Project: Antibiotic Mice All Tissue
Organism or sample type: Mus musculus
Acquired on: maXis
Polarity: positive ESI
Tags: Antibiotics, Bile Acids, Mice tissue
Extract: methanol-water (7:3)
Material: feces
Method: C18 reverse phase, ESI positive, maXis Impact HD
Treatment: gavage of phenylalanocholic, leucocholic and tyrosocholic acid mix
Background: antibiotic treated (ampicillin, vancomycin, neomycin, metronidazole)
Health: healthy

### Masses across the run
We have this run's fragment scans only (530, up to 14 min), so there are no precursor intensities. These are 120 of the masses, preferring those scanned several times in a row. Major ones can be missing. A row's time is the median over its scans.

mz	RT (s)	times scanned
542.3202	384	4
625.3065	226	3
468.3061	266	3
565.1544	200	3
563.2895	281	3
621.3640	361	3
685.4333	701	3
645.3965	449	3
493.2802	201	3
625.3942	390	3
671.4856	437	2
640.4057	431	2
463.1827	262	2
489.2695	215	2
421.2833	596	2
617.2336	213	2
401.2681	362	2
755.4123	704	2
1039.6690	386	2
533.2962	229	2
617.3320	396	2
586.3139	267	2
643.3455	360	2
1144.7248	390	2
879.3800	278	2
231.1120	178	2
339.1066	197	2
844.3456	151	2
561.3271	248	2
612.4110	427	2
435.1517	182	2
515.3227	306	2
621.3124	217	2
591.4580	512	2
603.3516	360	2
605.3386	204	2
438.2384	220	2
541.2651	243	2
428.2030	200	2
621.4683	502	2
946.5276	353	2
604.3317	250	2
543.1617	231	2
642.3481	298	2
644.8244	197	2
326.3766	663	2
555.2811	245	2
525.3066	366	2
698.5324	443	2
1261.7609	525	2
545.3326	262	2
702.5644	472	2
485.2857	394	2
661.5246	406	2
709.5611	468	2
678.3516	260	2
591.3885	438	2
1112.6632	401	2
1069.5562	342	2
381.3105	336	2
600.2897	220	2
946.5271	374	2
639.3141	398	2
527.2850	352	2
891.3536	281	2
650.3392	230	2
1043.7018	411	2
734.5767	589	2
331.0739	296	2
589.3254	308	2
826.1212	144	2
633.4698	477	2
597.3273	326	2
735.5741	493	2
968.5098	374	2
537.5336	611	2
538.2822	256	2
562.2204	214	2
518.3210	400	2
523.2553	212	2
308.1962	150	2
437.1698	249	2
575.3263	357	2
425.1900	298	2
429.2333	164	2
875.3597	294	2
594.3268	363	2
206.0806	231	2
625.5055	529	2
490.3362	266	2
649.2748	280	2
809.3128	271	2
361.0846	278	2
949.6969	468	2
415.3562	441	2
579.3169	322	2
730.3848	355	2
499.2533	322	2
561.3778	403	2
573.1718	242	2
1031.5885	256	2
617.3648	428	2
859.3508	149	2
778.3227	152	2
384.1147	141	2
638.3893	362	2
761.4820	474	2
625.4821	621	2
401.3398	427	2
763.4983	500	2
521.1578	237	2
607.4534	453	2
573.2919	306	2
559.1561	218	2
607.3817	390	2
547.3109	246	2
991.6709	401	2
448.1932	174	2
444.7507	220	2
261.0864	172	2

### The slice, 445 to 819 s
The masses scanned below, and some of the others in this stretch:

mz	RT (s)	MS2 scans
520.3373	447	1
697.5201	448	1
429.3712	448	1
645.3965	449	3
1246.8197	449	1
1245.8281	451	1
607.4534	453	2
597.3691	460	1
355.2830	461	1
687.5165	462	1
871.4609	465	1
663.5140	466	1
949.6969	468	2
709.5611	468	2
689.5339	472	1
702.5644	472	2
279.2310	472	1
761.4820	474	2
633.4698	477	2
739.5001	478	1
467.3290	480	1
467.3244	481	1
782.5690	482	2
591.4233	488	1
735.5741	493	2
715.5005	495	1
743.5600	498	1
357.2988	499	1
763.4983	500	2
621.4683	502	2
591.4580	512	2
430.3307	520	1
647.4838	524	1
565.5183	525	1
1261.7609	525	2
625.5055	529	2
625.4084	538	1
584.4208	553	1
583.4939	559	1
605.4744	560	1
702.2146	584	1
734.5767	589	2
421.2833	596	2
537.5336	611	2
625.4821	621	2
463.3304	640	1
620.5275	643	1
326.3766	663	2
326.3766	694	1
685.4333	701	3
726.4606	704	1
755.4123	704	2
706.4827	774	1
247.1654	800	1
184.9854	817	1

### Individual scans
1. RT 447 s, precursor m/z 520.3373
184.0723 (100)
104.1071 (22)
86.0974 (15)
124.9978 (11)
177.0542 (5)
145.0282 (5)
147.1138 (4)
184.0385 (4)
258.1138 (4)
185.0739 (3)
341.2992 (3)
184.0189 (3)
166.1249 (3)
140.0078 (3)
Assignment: [M+H]+ of LPC 18:2, C26H50NO7P (rule-based lipid annotation).
Peak assignments: 184.0723 C5H15NO4P+; 184.0385 C11H6NO2+; 177.0542 C10H9O3+; 145.0282 C9H5O2+; 104.1071 C5H14NO+

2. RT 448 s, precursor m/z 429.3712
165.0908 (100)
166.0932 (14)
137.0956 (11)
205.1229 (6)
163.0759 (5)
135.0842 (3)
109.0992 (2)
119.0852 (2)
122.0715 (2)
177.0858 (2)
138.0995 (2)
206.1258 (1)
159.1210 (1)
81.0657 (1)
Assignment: Ion C29H49O2+, likely [M+H]+ of C29H48O2; structure open. Class: Prenol lipids.
Peak assignments: 205.1229 C13H17O2+; 165.0908 C10H13O2+; 163.0759 C10H11O2+; 137.0956 C9H13O+
Chance of each structure for C29H48O2 [M+H]+: Cc1c(C)c2c(c(C)c1O)CCC(C)(C=CCC(C)CCCC(C)CCCC(C)C)O2: 0.19; Cc1c(C)c2c(c(C)c1O)CCC(C)(CCCC(C)CCCC(C)CCC1CC1C)O2: 0.05; C=C(C)C(CCC(C)CCCC(C)C)CCC1(C)CCc2c(C)c(O)c(C)c(C)c2O1: 0.04; CCCCCCCCCCCCCC=CCC1(C)CCc2c(C)c(O)c(C)c(C)c2O1: 0.03; none of these: 0.69

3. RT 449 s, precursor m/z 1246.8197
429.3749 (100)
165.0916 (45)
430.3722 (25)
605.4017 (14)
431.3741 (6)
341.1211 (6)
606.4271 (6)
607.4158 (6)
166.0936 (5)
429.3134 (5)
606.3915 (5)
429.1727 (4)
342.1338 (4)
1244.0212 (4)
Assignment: Tentative composition C70H117O18+. The selected precursor is its M+1 isotope peak.

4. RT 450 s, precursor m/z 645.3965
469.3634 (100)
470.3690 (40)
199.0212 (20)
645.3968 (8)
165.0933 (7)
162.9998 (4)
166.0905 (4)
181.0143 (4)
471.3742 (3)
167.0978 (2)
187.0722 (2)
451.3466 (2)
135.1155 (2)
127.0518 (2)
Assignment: Ion C35H58NaO9+, likely [M+Na]+ of C35H58O9; structure open.
Peak assignments: 645.3968 C35H58NaO9+ (precursor); 469.3634 C29H50NaO3+; 199.0212 C6H8NaO6+; 162.9998 C6H4NaO4+

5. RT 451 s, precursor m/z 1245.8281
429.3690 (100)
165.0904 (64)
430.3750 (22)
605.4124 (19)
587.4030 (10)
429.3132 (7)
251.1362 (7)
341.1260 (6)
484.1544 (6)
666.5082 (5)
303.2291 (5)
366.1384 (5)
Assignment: Tentative composition C70H117O18+. This ion alone may not settle the call.

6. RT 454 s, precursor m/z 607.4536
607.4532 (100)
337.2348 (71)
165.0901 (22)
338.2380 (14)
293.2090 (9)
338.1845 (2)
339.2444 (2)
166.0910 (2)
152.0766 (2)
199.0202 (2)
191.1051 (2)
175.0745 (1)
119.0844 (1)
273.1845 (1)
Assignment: Tentative composition C34H64NaO7+.
Peak assignments: 607.4532 C34H64NaO7+ (precursor); 165.0901 C10H13O2+

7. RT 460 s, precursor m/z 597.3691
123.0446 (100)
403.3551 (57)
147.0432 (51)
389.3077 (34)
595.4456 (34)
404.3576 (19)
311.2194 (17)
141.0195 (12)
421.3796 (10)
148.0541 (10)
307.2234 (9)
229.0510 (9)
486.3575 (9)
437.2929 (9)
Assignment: By mass alone: 123.0446 C7H7O2+.

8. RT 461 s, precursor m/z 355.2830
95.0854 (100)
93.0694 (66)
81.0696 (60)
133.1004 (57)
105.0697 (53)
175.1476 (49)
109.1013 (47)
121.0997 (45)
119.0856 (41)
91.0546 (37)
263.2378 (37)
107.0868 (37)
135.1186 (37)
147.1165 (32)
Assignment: Ion C21H39O4+, likely [M+H]+ of C21H38O4; structure open. Class: Fatty Acyls.
Peak assignments: 175.1476 C13H19+; 147.1165 C11H15+; 133.1004 C10H13+; 119.0856 C9H11+; 109.1013 C8H13+; 105.0697 C8H9+; 95.0854 C7H11+; 93.0694 C7H9+; 91.0546 C7H7+; 81.0696 C6H9+

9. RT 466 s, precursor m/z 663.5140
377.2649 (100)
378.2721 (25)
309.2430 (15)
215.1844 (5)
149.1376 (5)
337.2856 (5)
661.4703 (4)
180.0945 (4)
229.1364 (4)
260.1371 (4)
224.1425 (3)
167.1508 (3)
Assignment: Tentative composition C38H72NaO7+.
Peak assignments: 377.2649 C21H38NaO4+; 309.2430 C19H33O3+

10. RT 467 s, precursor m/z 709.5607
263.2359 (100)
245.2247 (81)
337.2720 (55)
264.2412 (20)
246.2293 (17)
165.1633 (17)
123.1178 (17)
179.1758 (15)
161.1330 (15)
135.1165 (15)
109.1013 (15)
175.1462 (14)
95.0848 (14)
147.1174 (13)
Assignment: Composition C42H77O8+; not identified further.
Peak assignments: 337.2720 C21H37O3+; 263.2359 C18H31O+; 245.2247 C18H29+; 165.1633 C12H21+; 161.1330 C12H17+; 147.1174 C11H15+; 135.1165 C10H15+; 109.1013 C8H13+; 95.0848 C7H11+

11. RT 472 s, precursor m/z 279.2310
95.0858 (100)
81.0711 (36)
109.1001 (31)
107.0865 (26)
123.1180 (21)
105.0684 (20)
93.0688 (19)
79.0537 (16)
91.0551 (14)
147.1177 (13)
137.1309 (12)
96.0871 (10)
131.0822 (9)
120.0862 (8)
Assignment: Composition C18H31O2+; not identified further. This scan alone may not settle the call.
Peak assignments: 109.1001 C8H13+; 95.0858 C7H11+; 93.0688 C7H9+; 79.0537 C6H7+

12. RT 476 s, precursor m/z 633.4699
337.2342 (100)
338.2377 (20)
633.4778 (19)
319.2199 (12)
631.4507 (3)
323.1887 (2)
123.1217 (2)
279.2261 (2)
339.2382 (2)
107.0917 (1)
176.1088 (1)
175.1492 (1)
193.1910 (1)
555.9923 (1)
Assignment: Tentative composition C36H66NaO7+. This scan alone may not settle the call.
Peak assignments: 337.2342 C18H34NaO4+

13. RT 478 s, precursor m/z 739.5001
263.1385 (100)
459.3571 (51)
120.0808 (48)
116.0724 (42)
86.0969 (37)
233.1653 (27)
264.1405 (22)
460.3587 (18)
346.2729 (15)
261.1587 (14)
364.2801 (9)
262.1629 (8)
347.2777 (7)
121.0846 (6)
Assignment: Ion C42H67N4O7+, likely [M+H]+ of C42H66N4O7; structure open. Class: Carboxylic acids and derivatives.
Peak assignments: 459.3571 C28H47N2O3+; 364.2801 C17H38N3O5+; 346.2729 C22H36NO2+; 263.1385 C14H19N2O3+; 261.1587 C15H21N2O2+; 233.1653 C14H21N2O+; 120.0808 C8H10N+; 86.0969 C5H12N+

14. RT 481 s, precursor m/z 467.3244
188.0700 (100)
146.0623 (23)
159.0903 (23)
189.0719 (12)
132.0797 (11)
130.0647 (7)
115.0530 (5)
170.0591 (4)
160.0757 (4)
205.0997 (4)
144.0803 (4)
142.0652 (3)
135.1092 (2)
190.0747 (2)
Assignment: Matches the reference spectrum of FA 18:2 amide of tryptophan: C29H42N2O3, ion [M+H]+. (N-acyl amide).
Peak assignments: 205.0997 C16H13+; 188.0700 C11H10NO2+; 170.0591 C11H8NO+; 159.0903 C10H11N2+; 144.0803 C10H10N+; 142.0652 C10H8N+; 132.0797 C9H10N+; 130.0647 C9H8N+

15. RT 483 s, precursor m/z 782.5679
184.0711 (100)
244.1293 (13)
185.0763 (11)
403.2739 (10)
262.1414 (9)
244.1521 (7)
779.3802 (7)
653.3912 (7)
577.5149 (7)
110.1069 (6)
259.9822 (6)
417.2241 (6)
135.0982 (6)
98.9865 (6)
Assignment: Composition C44H81NO8P+; not identified further.

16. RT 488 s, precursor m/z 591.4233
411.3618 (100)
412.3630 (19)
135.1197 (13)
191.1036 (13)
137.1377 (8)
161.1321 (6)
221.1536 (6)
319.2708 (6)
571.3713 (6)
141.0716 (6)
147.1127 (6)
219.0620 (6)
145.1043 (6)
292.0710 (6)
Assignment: Tentative composition C35H59O7+.
Peak assignments: 411.3618 C29H47O+; 221.1536 C14H21O2+; 161.1321 C12H17+

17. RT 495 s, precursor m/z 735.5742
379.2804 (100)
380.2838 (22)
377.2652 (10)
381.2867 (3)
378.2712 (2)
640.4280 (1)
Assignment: Composition C42H80NaO8+; not identified further. Class: Glycerolipids.
Peak assignments: 379.2804 C21H40NaO4+; 377.2652 C21H38NaO4+

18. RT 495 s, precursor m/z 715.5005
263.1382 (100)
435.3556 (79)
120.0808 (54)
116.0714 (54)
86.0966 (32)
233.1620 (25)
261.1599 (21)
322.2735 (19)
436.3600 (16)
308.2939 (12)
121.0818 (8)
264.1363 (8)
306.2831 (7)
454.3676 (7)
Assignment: Ion C40H67N4O7+, likely [M+H]+ of C40H66N4O7; structure open. Class: Polypeptides.
Peak assignments: 454.3676 C30H48NO2+; 435.3556 C26H47N2O3+; 322.2735 C20H36NO2+; 308.2939 C20H38NO+; 263.1382 C14H19N2O3+; 261.1599 C15H21N2O2+; 120.0808 C8H10N+; 86.0966 C5H12N+

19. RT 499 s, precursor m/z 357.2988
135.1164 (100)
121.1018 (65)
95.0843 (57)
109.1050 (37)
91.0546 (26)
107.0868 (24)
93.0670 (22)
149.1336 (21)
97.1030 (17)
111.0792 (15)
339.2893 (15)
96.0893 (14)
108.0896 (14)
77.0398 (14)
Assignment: Ion C21H41O4+, likely [M+H]+ of C21H40O4; structure open. Class: Glycerolipids. This scan alone may not settle the call.
Peak assignments: 339.2893 C21H39O3+ (loss of H2O); 135.1164 C10H15+; 121.1018 C9H13+; 95.0843 C7H11+; 91.0546 C7H7+

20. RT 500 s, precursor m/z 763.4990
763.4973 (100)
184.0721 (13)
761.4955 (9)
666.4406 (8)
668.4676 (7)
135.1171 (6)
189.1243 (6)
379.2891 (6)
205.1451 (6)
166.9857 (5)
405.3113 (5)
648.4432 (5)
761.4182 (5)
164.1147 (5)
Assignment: Tentative composition C40H73N2NaO8P+. This ion alone may not settle the call.
Peak assignments: 668.4676 C40H65N2O4P+•; 189.1243 C11H18NaO+; 135.1171 C10H15+

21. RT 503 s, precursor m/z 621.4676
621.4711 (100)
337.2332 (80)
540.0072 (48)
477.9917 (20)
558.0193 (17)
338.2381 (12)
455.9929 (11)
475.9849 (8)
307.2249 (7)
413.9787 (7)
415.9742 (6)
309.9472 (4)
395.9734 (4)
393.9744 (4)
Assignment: Tentative composition C35H66NaO7+. This scan alone may not settle the call.

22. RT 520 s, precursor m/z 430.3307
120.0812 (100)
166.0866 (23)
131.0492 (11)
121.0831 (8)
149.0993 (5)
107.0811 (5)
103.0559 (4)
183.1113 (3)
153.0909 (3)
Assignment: Ion C27H44NO3+, likely [M+H]+ of C27H43NO3; structure open. Class: Carboxylic acids and derivatives.
Peak assignments: 166.0866 C9H12NO2+; 131.0492 C9H7O+; 120.0812 C8H10N+

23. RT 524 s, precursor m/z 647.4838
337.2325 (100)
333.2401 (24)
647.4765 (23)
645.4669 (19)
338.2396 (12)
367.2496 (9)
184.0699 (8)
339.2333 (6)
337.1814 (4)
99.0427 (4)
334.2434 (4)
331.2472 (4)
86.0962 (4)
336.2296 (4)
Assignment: Ion C37H68NaO7+, likely [M+Na]+ of C37H68O7; structure open. This ion alone may not settle the call.
Peak assignments: 647.4765 C37H68NaO7+ (precursor); 337.2325 C18H34NaO4+

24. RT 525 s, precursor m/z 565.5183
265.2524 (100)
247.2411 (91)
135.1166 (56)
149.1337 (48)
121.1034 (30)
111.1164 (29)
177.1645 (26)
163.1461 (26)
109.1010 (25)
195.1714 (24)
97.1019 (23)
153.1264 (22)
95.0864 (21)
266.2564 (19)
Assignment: Tentative composition C36H69O4+. This scan alone may not settle the call.
Peak assignments: 265.2524 C18H33O+; 247.2411 C18H31+; 153.1264 C10H17O+; 135.1166 C10H15+; 111.1164 C8H15+; 109.1010 C8H13+; 97.1019 C7H13+

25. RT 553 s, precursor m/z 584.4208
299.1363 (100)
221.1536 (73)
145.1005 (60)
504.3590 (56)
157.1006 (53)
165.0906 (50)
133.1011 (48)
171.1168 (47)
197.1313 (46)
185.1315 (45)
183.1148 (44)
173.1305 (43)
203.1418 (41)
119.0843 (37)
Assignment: By mass alone: 171.1168 C13H15+, 157.1006 C12H13+, 145.1005 C11H13+, 133.1011 C10H13+, 119.0843 C9H11+.

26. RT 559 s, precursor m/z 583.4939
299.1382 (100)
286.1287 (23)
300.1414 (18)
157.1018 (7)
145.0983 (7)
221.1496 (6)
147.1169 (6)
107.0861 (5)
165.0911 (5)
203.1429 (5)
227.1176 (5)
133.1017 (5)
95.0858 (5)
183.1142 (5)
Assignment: By mass alone: 147.1169 C11H15+, 107.0861 C8H11+.

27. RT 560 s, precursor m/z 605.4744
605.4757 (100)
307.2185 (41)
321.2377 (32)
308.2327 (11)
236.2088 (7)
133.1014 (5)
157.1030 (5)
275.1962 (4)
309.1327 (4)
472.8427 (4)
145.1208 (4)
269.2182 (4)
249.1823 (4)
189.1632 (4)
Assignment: Tentative composition C35H66NaO6+. This ion alone may not settle the call.

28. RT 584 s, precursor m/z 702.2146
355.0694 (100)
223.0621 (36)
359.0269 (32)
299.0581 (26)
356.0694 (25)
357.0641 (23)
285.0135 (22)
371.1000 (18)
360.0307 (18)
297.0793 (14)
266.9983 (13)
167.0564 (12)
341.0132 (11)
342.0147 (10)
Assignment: Reads as siloxane background ion.

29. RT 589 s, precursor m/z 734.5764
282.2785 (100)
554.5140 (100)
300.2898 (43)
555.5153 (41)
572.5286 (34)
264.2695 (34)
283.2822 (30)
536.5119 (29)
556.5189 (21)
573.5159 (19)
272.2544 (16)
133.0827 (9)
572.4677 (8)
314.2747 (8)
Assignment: Probably HexCer 34:0;O4, C40H79NO10, as [M+H]+. This scan alone may not settle the call.
Peak assignments: 554.5140 C34H68NO4+; 300.2898 C18H38NO2+; 282.2785 C18H36NO+

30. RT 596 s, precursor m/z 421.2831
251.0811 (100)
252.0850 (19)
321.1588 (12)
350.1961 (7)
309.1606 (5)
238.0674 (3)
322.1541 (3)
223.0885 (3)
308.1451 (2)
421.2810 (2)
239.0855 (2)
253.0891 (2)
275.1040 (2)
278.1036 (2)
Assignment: Ion C27H37N2O2+, likely [M+H]+ of C27H36N2O2; structure open. This scan alone may not settle the call.
Peak assignments: 421.2810 C27H37N2O2+ (precursor); 321.1588 C20H21N2O2+; 309.1606 C19H21N2O2+; 251.0811 C15H11N2O2+
Chance of each structure for C27H36N2O2 [M+H]+: 1-(2-ethylhexylamino)-4-(pentylamino)anthracene-9,10-dione, CCCCCNc1ccc(NCC(CC)CCCC)c2c1C(=O)c1ccccc1C2=O: 0.09; CCCCCCCCNc1ccc(NCCCCC)c2c1C(=O)c1ccccc1C2=O (in silico): 0.07; none of these: 0.84

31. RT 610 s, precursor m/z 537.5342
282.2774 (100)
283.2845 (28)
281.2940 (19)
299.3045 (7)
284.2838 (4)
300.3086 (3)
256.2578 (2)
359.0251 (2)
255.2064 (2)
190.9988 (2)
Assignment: [M+H]+ of C34H68N2O2; a weak lead is N-[2-(hexadecanoylamino)ethyl]hexadecanamide, CCCCCCCCCCCCCCCC(=O)NCCNC(=O)CCCCCCCCCCCCCCC or something close to it. Class: Fatty Acyls.
Peak assignments: 299.3045 C18H39N2O+; 282.2774 C18H36NO+; 281.2940 C18H37N2+

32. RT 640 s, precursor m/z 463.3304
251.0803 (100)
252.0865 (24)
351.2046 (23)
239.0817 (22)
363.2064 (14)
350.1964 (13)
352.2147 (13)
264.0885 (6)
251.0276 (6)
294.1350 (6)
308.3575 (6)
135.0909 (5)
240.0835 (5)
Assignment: [M+H]+ of C30H42N2O2; a weak lead is 1,4-bis(octylamino)anthracene-9,10-dione, CCCCCCCCNc1ccc(NCCCCCCCC)c2c1C(=O)c1ccccc1C2=O or something close to it. Class: Anthracenes.
Peak assignments: 363.2064 C23H27N2O2+; 352.2147 C22H28N2O2+•; 351.2046 C22H27N2O2+; 350.1964 C22H26N2O2+•; 251.0803 C15H11N2O2+; 239.0817 C14H11N2O2+; 135.0909 C8H11N2+

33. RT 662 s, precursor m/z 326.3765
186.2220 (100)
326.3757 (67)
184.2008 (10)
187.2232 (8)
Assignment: [M]+ of C22H48N: Didecyl-dimethylammonium, CCCCCCCCCC[N+](C)(C)CCCCCCCCCC, or an isomer much like it. Class: Organonitrogen compounds.
Peak assignments: 326.3757 C22H48N+ (precursor); 186.2220 C12H28N+

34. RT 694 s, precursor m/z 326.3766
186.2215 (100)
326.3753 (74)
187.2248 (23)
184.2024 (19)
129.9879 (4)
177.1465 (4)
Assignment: Composition C22H48N+; not identified further. Class: Organonitrogen compounds.
Peak assignments: 326.3753 C22H48N+ (precursor); 186.2215 C12H28N+

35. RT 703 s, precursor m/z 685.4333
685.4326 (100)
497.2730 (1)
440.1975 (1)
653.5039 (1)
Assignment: Tentative composition C42H63NaO4P+. This ion alone may not settle the call.

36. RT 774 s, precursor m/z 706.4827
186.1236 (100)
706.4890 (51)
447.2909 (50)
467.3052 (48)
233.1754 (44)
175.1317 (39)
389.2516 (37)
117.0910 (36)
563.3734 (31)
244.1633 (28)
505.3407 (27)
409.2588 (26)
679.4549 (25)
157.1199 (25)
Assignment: By mass alone: 117.0910 C6H13O2+.

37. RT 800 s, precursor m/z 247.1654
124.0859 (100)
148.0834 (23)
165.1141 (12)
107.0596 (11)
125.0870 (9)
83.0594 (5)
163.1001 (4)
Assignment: Tentative composition C12H19N6+.
Peak assignments: 165.1141 C8H13N4+ (loss of C4H6N2); 124.0859 C6H10N3+; 107.0596 C6H7N2+; 83.0594 C4H7N2+

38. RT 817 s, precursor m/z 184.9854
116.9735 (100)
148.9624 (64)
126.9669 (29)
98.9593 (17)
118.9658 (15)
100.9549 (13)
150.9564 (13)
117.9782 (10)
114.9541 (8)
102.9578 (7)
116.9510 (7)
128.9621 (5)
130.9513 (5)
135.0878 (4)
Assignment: Reads as inorganic or metal-containing ion.

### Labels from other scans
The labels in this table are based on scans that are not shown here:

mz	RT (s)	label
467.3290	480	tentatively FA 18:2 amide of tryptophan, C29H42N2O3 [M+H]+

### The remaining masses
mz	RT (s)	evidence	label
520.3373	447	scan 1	LPC 18:2, C26H50NO7P [M+H]+
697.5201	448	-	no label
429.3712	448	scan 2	probably C29H48O2 [M+H]+
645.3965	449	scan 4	probably C35H58O9 [M+Na]+
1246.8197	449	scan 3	perhaps an isotope peak of C70H117O18+
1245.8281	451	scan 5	tentatively C70H117O18+
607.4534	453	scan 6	tentatively C34H64NaO7+
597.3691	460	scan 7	no label
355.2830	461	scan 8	probably C21H38O4 [M+H]+
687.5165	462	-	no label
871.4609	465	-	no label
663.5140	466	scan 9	tentatively C38H72NaO7+
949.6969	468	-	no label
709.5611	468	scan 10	C42H77O8+
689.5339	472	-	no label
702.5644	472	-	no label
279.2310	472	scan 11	probably C18H31O2+
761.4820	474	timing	probably [M+Na]+ of the molecule that gives 739.5001 (C42H66N4O7)
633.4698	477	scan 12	tentatively C36H66NaO7+
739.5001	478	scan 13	probably C42H66N4O7 [M+H]+
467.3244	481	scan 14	putatively FA 18:2 amide of tryptophan, C29H42N2O3 [M+H]+
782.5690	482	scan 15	probably C44H81NO8P+
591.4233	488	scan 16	tentatively C35H59O7+
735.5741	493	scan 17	C42H80NaO8+
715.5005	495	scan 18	probably C40H66N4O7 [M+H]+
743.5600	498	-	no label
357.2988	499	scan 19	probably C21H40O4 [M+H]+
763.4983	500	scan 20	tentatively C40H73N2NaO8P+
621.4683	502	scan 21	tentatively C35H66NaO7+
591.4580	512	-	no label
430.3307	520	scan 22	probably C27H43NO3 [M+H]+
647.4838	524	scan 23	probably C37H68O7 [M+Na]+
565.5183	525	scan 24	tentatively C36H69O4+
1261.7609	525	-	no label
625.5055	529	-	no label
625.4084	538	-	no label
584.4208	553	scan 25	no label
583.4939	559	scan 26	no label
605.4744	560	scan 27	tentatively C35H66NaO6+
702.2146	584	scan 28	probably a siloxane background ion
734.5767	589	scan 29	likely HexCer 34:0;O4, C40H79NO10 [M+H]+
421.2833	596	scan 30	probably C27H36N2O2 [M+H]+
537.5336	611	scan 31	tentatively N-[2-(hexadecanoylamino)ethyl]hexadecanamide or an isomer, C34H68N2O2 [M+H]+, usually a lab contaminant
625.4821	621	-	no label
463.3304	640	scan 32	tentatively 1,4-bis(octylamino)anthracene-9,10-dione or an isomer, C30H42N2O2 [M+H]+, usually a lab contaminant
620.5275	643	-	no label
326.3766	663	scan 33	Didecyl-dimethylammonium or an isomer, C22H48N [M]+, usually a lab contaminant
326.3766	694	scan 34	C22H48N+
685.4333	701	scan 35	tentatively C42H63NaO4P+
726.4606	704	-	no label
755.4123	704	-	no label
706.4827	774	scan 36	no label
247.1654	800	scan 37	tentatively C12H19N6+
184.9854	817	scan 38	probably an inorganic or metal-containing ion

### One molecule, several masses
- At 478 s, 2 masses probably come from one molecule, C42H66N4O7: 739.5001 [M+H]+ and 761.4820 [M+Na]+.